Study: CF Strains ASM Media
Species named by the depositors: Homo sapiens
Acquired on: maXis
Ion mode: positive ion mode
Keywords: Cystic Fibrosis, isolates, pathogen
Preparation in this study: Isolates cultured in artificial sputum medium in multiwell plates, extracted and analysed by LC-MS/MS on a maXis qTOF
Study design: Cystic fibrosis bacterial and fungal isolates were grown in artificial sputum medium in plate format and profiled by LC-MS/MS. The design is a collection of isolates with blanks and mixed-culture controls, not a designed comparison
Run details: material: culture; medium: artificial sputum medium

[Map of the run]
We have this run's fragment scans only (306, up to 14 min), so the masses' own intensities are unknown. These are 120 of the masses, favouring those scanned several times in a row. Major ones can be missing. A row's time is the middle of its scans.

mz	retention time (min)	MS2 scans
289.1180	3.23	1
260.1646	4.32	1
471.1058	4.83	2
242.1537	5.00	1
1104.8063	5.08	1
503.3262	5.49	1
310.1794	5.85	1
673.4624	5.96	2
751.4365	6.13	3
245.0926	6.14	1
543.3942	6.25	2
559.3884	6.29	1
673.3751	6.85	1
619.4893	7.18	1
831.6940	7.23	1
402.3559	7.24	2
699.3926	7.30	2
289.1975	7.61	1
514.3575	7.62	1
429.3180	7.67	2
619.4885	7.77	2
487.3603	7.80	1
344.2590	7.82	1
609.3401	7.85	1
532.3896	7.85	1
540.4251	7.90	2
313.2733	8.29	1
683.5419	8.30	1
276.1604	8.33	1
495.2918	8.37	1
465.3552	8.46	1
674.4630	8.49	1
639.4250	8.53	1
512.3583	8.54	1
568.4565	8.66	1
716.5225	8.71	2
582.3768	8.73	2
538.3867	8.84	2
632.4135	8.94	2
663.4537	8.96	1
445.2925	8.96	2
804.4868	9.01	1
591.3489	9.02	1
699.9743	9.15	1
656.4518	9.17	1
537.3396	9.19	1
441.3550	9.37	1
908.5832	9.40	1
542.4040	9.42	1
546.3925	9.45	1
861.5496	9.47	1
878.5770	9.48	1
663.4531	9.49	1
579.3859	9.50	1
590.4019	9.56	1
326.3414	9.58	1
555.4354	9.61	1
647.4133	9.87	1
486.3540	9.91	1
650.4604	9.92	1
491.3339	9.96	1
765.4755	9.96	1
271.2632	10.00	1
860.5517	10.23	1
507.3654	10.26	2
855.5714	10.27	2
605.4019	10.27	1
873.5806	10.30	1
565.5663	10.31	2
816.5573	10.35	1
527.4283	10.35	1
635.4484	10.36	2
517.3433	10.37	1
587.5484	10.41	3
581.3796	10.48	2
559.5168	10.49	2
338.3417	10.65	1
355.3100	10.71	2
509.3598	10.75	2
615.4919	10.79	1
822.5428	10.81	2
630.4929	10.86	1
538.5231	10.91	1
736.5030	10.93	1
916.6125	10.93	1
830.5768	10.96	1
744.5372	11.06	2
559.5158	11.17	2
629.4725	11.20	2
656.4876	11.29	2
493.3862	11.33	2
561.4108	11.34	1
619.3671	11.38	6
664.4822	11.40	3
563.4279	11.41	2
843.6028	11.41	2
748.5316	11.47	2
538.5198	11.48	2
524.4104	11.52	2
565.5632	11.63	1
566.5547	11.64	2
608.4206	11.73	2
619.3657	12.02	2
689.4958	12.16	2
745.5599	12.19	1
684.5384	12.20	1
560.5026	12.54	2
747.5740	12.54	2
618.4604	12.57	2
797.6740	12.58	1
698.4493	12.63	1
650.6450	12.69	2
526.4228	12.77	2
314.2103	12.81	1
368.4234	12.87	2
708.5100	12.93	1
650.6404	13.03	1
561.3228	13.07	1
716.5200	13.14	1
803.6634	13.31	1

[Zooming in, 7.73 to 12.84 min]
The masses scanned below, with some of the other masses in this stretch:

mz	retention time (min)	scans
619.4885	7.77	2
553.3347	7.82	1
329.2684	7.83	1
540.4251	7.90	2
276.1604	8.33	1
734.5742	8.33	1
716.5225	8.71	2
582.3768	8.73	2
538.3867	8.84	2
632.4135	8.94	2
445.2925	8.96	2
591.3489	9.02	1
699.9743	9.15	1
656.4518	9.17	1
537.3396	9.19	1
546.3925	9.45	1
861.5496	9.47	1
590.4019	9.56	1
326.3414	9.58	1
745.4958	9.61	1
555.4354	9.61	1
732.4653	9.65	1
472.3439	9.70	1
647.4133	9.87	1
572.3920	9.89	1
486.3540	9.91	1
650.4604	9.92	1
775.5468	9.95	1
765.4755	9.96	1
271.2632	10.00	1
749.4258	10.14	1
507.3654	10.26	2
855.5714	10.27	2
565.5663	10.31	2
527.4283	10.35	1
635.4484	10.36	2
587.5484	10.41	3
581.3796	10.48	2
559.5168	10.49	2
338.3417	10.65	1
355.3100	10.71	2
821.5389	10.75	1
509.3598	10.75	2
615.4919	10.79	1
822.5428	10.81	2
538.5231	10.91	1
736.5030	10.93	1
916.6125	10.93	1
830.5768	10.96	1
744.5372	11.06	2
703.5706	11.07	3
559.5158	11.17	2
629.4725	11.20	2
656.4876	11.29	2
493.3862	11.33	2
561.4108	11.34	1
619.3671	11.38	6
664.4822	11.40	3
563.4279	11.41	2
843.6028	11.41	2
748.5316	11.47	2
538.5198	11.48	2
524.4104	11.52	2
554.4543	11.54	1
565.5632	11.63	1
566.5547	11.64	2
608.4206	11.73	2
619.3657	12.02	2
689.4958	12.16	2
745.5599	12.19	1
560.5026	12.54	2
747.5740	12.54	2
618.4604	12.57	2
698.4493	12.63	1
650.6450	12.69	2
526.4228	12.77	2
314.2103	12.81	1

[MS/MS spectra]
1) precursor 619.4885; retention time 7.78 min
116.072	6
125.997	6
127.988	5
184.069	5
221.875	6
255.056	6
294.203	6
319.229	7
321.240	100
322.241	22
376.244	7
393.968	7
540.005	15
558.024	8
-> Tentative composition C36H68NaO6+. This scan alone may not settle the call. Estimated probability 0.79.
Peaks:
- m/z 319.229 C20H31O3+

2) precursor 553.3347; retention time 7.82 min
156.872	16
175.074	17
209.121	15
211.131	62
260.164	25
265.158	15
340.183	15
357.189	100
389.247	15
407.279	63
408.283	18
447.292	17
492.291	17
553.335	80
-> Ion C28H50NaO9+, likely [M+Na]+ of C28H50O9; structure open. This scan alone may not settle the call. Estimated probability 0.92.
Chance of each structure for C28H50O9 [M+Na]+:
- CCCCCCC=CCC(CC(=O)OC(CCCCCCC)CC(=O)O)OC1OC(C)C(O)C(O)C1O, p=0.11
- CCCCCCCC=CC(CC(=O)O)OC(=O)CC(CCCCCCC)OC1OC(C)C(O)C(O)C1O (in silico), p=0.10
- something else, p=0.79
Peaks:
- m/z 175.074 C9H12NaO2+
- m/z 211.131 C10H20NaO3+
- m/z 553.335 C28H50NaO9+ precursor

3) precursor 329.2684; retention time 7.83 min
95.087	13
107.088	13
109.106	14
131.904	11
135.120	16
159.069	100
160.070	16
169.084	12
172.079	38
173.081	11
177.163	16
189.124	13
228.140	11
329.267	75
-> Tentative composition C19H37O4+. The call may need more than this one scan.

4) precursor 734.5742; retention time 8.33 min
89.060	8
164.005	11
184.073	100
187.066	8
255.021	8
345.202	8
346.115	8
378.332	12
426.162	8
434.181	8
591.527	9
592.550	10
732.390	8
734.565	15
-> [M+H]+ of PC 32:0, C40H80NO8P (rule-based lipid annotation).
Peaks:
- m/z 184.073 C5H15NO4P+
- m/z 345.202 C14H34O7P+
- m/z 734.565 C40H81NO8P+ precursor

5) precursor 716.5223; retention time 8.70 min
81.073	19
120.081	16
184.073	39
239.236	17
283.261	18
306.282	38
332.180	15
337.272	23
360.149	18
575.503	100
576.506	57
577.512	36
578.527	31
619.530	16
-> The ion is C39H75NO8P+. Estimated probability 0.99.
Peaks:
- m/z 120.081 C8H10N+
- m/z 184.073 C5H15NO4P+
- m/z 239.236 C16H31O+
- m/z 283.261 C18H35O2+
- m/z 337.272 C21H37O3+
- m/z 575.503 C37H67O4+
- m/z 619.530 C39H71O5+ loss of H4NO3P

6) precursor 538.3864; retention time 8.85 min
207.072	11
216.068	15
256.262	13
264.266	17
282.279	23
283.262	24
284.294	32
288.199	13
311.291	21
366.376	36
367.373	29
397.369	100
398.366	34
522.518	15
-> Lipid: LPE 22:0 (C27H56NO7P, [M+H]+).
Peaks:
- m/z 256.262 C16H34NO+
- m/z 282.279 C18H36NO+
- m/z 283.262 C18H35O2+
- m/z 284.294 C18H38NO+
- m/z 397.369 C25H49O3+

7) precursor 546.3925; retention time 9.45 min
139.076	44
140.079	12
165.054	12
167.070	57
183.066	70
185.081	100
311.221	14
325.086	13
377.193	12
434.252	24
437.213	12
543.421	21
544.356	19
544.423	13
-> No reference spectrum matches. No confident formula.

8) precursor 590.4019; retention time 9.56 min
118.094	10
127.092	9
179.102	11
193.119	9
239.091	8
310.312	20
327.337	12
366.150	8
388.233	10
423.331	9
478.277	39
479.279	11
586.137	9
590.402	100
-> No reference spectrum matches. Tentative formulas, best first: C29H56N3O9+, score 0.09.

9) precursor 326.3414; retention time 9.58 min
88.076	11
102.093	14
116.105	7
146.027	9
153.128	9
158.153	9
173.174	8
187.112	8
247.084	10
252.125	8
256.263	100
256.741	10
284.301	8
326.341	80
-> Tentatively amylamine-C16:0, CCCCCCCCCCCCCCCC(=O)NCCCCC or a related isomer (C21H43NO, [M+H]+). Estimated probability 0.57. Likely class: Fatty Acyls.
Chance of each structure for C21H43NO [M+H]+:
- amylamine-C16:0, CCCCCCCCCCCCCCCC(=O)NCCCCC, p=0.21
- N-(3-methylbutyl)hexadecanamide, CCCCCCCCCCCCCCCC(=O)NCCC(C)C, p=0.05
- something else, p=0.74
Peaks:
- m/z 88.076 C4H10NO+
- m/z 153.128 C10H17O+
- m/z 158.153 C9H20NO+
- m/z 256.263 C16H34NO+ loss of C5H10
- m/z 326.341 C21H44NO+ precursor

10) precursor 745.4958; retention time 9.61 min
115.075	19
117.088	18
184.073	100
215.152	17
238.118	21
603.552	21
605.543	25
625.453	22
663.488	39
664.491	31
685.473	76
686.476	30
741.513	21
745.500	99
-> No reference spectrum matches. No confident formula. Losses from the precursor: C2H4O2 to 685.473.

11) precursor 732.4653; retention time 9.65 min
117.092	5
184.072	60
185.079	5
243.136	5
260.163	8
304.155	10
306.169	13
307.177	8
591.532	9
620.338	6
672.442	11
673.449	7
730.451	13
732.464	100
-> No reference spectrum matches. No confident formula. Losses from the precursor: C2H4O2 to 672.442. Small ions: 117.092 C6H13O2+.

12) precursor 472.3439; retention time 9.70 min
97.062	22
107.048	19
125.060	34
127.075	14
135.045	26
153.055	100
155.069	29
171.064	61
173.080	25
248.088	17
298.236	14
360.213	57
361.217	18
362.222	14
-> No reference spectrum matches. No confident formula.

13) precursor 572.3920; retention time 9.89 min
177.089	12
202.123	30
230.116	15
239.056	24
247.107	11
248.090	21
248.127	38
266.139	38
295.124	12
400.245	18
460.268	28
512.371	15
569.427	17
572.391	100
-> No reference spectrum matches. Tentative formulas, best first: C29H54N3O8+, score 0.10. Losses from the precursor: C2H4O2 to 512.371.

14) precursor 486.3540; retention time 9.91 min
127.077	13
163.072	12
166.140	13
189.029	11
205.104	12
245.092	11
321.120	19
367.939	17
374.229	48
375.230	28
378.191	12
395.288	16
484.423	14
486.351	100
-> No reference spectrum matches. No confident formula. Losses from the precursor: C3H9NO2 to 395.288. Small ions: 127.077 C7H11O2+.

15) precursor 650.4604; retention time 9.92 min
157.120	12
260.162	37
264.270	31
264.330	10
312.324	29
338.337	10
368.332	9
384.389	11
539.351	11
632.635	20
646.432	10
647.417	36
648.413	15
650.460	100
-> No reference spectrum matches. No confident formula.

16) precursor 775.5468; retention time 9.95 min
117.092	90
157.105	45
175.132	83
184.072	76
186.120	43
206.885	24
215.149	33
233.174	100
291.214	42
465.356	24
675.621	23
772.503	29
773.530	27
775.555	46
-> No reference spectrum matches. No confident formula. Small ions: 117.092 C6H13O2+.

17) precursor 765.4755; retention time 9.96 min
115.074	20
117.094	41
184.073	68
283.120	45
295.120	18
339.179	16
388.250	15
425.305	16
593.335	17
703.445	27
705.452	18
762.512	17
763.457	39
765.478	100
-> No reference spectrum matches. No confident formula. Losses from the precursor: C2H4O2 to 705.452.

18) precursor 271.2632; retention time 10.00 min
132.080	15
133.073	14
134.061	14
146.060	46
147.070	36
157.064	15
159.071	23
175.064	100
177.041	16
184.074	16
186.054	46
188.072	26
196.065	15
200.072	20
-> Tentative composition C17H35O2+. Much of the strong signal is not assigned to this ion.

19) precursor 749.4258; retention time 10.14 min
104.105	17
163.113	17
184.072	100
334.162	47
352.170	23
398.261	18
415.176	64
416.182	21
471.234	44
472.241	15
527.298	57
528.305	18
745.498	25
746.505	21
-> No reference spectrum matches. No confident formula. Small ions: 163.113 C11H15O+.

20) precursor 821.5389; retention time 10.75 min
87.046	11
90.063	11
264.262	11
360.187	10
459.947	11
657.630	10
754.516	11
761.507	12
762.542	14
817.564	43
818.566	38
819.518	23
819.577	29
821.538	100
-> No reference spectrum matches. No confident formula.

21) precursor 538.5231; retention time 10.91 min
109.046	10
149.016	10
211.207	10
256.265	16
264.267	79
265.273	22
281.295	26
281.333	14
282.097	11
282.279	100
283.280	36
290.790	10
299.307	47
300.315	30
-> Likely the lipid Cer 34:1;O2 (C34H67NO3, [M+H]+). Estimated probability 0.90.
Peaks:
- m/z 211.207 C14H27O+
- m/z 256.265 C16H34NO+
- m/z 264.267 C18H34N+
- m/z 282.279 C18H36NO+

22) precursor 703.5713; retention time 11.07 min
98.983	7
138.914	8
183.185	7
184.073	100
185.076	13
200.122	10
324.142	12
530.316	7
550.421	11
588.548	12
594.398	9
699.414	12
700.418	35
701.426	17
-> [M+H]+ of SM 34:1;O2, C39H79N2O6P (rule-based lipid annotation). Sum composition; the individual chains are not resolved.
Peaks:
- m/z 98.983 H4O4P+
- m/z 183.185 C11H23N2+
- m/z 184.073 C5H15NO4P+
- m/z 550.421 C29H61NO6P+
- m/z 588.548 C35H75NO3P+

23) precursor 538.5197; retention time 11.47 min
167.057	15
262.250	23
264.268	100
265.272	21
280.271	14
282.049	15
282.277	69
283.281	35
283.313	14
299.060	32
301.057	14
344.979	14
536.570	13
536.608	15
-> Cer 18:1;O2/16:0, C34H67NO3, [M+H]+; ceramide by its class-specific fragments.
Peaks:
- m/z 264.268 C18H34N+
- m/z 282.277 C18H36NO+

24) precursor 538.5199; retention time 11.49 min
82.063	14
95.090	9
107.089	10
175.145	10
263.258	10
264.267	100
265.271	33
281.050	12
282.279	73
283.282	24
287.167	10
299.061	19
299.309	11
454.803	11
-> The fragments point to ceramide: Cer 18:1;O2/16:0, C34H67NO3, [M+H]+.
Peaks:
- m/z 264.267 C18H34N+
- m/z 282.279 C18H36NO+

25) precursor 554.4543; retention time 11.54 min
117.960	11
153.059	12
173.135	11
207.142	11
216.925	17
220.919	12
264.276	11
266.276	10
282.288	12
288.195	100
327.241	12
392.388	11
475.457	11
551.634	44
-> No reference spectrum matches. No confident formula.

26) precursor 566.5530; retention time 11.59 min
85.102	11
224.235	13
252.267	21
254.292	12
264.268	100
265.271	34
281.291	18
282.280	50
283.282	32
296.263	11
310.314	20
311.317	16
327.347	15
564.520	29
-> The fragments point to ceramide: Cer 18:1;O2/18:0, C36H71NO3, [M+H]+.
Peaks:
- m/z 85.102 C6H13+
- m/z 252.267 C17H34N+
- m/z 264.268 C18H34N+
- m/z 282.280 C18H36NO+

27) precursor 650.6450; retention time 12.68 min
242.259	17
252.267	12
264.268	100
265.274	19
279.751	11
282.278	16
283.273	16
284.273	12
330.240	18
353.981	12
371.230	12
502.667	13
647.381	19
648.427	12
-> The fragments point to ceramide: Cer 18:1;O2/24:0, C42H83NO3, [M+H]+. Double-bond positions are not determined.
Peaks:
- m/z 252.267 C17H34N+
- m/z 264.268 C18H34N+
- m/z 282.278 C18H36NO+

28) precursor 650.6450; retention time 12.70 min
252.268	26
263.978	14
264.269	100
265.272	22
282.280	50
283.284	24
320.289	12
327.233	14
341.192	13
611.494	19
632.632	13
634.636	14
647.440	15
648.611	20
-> ceramide; Cer 18:1;O2/24:0; C42H83NO3; [M+H]+.
Peaks:
- m/z 252.268 C17H34N+
- m/z 264.269 C18H34N+
- m/z 282.280 C18H36NO+
- m/z 632.632 C42H82NO2+ loss of H2O

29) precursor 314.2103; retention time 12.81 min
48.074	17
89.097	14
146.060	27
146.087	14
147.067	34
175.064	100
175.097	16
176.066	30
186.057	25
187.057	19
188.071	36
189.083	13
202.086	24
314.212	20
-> The ion is C20H28NO2+. This scan alone may not settle the call.

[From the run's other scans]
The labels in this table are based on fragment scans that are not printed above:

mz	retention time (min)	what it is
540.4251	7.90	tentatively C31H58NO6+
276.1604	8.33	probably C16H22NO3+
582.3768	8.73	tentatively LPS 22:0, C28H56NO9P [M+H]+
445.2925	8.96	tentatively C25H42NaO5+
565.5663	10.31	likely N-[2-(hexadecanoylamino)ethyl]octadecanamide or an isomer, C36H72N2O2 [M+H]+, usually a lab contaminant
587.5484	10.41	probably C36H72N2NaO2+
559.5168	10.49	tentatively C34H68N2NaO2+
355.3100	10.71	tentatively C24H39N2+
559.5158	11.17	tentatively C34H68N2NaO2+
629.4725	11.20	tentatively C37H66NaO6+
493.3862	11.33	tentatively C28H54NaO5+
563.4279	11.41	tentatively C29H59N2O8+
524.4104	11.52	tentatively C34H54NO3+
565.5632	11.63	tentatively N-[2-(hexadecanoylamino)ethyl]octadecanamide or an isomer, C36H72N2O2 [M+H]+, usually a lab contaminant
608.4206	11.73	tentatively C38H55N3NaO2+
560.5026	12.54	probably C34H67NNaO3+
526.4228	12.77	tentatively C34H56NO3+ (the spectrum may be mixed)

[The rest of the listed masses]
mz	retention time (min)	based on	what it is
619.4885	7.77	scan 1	tentatively C36H68NaO6+
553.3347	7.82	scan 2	probably C28H50O9 [M+Na]+
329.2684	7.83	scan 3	tentatively C19H37O4+
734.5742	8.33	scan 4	PC 32:0, C40H80NO8P [M+H]+
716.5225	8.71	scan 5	C39H75NO8P+
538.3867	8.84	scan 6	LPE 22:0, C27H56NO7P [M+H]+
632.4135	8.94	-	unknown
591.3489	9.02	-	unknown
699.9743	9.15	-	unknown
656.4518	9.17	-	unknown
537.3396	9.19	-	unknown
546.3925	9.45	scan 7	unknown
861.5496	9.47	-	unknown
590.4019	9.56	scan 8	unknown
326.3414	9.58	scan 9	tentatively amylamine-C16:0 or an isomer, C21H43NO [M+H]+, usually a lab contaminant
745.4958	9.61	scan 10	unknown
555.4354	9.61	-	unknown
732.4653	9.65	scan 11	unknown
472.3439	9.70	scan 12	unknown
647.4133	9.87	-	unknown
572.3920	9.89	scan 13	unknown
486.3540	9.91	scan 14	unknown
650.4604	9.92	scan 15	unknown
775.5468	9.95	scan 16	unknown
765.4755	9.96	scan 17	unknown
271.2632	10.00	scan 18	tentatively C17H35O2+ (the spectrum may be mixed)
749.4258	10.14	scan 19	unknown
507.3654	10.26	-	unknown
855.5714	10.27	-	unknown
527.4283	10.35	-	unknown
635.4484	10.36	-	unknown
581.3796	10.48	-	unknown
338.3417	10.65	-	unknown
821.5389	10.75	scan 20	unknown
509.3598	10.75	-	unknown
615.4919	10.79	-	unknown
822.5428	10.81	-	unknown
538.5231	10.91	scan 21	likely Cer 34:1;O2, C34H67NO3 [M+H]+
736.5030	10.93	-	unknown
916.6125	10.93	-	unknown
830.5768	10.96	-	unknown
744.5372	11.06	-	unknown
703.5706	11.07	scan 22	SM 34:1;O2, C39H79N2O6P [M+H]+
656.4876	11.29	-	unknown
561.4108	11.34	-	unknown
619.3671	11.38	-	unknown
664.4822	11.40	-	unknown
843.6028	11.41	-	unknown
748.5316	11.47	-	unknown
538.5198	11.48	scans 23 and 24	Cer 18:1;O2/16:0, C34H67NO3 [M+H]+
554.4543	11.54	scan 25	unknown
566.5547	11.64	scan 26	Cer 18:1;O2/18:0, C36H71NO3 [M+H]+
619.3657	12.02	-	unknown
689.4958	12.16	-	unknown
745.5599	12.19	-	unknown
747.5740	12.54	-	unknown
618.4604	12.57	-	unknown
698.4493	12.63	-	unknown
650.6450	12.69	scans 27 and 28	Cer 18:1;O2/24:0, C42H83NO3 [M+H]+
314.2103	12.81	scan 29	probably C20H28NO2+